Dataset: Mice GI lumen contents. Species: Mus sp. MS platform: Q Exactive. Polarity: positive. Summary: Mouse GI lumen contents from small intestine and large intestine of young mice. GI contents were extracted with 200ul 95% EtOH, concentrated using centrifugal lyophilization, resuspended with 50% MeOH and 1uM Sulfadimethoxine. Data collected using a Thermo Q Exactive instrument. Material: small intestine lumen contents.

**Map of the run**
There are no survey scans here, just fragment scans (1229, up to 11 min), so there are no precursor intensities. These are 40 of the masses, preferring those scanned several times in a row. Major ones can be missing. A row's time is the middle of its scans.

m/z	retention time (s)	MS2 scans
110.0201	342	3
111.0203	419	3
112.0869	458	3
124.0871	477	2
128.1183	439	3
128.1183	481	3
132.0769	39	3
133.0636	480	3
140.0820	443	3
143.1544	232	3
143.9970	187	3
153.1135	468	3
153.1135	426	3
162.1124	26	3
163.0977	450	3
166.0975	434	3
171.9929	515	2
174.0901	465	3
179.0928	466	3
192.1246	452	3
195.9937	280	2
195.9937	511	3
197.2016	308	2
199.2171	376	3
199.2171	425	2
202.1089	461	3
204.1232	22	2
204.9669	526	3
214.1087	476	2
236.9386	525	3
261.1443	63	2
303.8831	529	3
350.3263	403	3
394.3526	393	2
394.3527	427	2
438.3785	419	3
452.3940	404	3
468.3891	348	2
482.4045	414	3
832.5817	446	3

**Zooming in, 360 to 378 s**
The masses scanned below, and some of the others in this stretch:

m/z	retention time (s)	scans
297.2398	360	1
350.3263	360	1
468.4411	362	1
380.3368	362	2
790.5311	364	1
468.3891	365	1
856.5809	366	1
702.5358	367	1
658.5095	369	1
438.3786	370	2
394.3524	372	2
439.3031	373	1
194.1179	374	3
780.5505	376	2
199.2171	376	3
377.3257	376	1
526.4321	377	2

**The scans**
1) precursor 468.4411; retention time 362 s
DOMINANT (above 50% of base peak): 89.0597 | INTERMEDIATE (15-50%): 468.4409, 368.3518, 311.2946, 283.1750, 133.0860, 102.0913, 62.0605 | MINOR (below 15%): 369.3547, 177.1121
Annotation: [M+H]+ of C29H57NO3; a weak lead is CCCCCCCCCCCCCCCCCC(=O)OCCN1C(C)(C)CC(O)CC1(C)C or something close to it.
Annotated peaks:
  62.0605 = C2H8NO+
  102.0913 = C5H12NO+
  311.2946 = C20H39O2+
  368.3518 = C23H46NO2+
  468.4409 = C29H58NO3+ (precursor)
Candidates for C29H57NO3 [M+H]+, with the chance of each:
  CCCCCCCCCCCCCCCCCC(=O)OCCN1C(C)(C)CC(O)CC1(C)C: 0.39
  other: 0.61

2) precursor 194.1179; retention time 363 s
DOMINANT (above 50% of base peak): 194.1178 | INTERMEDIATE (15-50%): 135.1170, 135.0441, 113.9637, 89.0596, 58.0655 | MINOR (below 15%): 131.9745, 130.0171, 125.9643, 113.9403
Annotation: Ion formula probably C11H16NO2+. A better scan would help confirm this.
Annotated peaks:
  58.0655 = C3H8N+
  135.0441 = C8H7O2+ (loss of C3H9N)
  135.1170 = C10H15+ (loss of CHNO2)
  194.1178 = C11H16NO2+ (precursor)
Candidates, with the chance of each:
  (3-carboxyphenyl)methyl-trimethylazanium, C[N+](C)(C)Cc1cccc(C(=O)O)c1 as [M]+: 0.24
  (4-carboxyphenyl)methyl-trimethylazanium, C[N+](C)(C)Cc1ccc(C(=O)O)cc1 as [M]+: 0.13
  1,3-Benzodioxolylbutanamine, CCC(N)Cc1ccc2c(c1)OCO2 as [M+H]+: 0.05
  other: 0.58

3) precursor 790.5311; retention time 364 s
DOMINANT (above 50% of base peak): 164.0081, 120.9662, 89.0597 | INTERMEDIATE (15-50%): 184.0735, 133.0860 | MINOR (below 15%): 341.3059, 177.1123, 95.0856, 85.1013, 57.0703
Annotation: By mass alone: 133.0860 C6H13O3+, 95.0856 C7H11+, 89.0597 C4H9O2+, 85.1013 C6H13+, 57.0703 C4H9+. Commonly read as 133.0860 (polyethylene glycol unit), 89.0597 (polyethylene glycol unit), though other structures fit.

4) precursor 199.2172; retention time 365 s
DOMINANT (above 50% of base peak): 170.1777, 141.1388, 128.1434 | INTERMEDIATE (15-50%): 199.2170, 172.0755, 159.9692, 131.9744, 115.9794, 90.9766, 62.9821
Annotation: Tentative formulas, best first: C12H27N2+, score 0.30. By mass alone: 141.1388 C8H17N2+, 128.1434 C8H18N+.

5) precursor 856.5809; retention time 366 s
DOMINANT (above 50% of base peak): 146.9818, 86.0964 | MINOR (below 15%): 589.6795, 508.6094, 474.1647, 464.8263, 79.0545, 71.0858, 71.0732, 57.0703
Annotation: Likely the lipid PC 40:6 (C48H84NO8P, [M+Na]+).
Annotated peaks:
  57.0703 = C4H9+
  71.0858 = C5H11+
  79.0545 = C6H7+
  86.0964 = C5H12N+
  146.9818 = C2H5NaO4P+
  474.1647 = C22H30NNaO7P+

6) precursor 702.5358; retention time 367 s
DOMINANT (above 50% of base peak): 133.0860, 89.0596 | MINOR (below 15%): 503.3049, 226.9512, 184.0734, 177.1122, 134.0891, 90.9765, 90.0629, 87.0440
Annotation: Ion formula probably C35H76NO12+.
Annotated peaks:
  87.0440 = C4H7O2+
  89.0596 = C4H9O2+
  133.0860 = C6H13O3+
  177.1122 = C8H17O4+
Candidates for C35H72O12 [M+NH4]+, with the chance of each:
  CCCCCCCCCCCCCOCCOCCOCCOCCOCCOCCOCCOCCOCCOCCOCCO: 0.41
  other: 0.59

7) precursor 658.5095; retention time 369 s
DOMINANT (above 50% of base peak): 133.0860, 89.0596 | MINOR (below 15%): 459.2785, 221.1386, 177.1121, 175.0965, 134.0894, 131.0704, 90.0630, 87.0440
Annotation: Likely formula C33H68O11 ([M+NH4]+, ion C33H72NO11+). Likely class: Organooxygen compounds.
Annotated peaks:
  87.0440 = C4H7O2+
  89.0596 = C4H9O2+
  133.0860 = C6H13O3+
  177.1121 = C8H17O4+
Candidates for C33H68O11 [M+NH4]+, with the chance of each:
  C13-Alcohol-10-ethoxylate, CCCCCCCCCCCCCOCCOCCOCCOCCOCCOCCOCCOCCOCCOCCO: 0.23
  CCCCCCCCCCCC(C)OCCOCCOCCOCCOCCOCCOCCOCCOCCOCCO: 0.20
  CC(C)CCCCCCCCCCOCCOCCOCCOCCOCCOCCOCCOCCOCCOCCO: 0.05
  other: 0.52

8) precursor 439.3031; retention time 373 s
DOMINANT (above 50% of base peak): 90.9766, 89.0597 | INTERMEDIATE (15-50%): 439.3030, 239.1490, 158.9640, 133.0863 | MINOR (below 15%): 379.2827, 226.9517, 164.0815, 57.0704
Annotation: By mass alone: 164.0815 C8H10N3O+, 133.0863 C6H13O3+, 89.0597 C4H9O2+, 57.0704 C4H9+. Commonly read as 133.0863 (polyethylene glycol unit), 89.0597 (polyethylene glycol unit), though other structures fit.

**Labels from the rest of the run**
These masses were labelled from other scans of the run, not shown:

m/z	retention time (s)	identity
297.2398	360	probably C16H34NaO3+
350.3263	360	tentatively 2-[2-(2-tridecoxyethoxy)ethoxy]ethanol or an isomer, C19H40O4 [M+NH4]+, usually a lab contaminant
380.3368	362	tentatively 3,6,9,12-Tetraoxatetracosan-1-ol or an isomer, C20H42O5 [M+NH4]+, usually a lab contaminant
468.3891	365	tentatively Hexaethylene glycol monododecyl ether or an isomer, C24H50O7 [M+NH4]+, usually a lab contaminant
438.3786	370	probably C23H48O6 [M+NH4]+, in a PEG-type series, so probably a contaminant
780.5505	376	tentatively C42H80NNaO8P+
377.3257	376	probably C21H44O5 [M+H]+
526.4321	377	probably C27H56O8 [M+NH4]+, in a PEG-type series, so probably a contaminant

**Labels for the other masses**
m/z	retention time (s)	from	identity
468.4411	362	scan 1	tentatively CCCCCCCCCCCCCCCCCC(=O)OCCN1C(C)(C)CC(O)CC1(C)C or an isomer, C29H57NO3 [M+H]+, usually a lab contaminant
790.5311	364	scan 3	unknown
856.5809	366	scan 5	likely PC 40:6, C48H84NO8P [M+Na]+
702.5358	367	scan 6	tentatively C35H76NO12+
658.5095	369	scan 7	probably C33H68O11 [M+NH4]+
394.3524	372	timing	probably [M+NH4]+ of the molecule that gives 377.3257 (C21H44O5)
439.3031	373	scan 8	unknown
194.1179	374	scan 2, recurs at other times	tentatively C11H16NO2+ (perhaps background, or a peak's tail)
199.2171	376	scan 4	unknown

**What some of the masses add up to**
- At 376 s, 2 masses probably come from one molecule, C21H44O5: 377.3257 [M+H]+ and 394.3524 [M+NH4]+.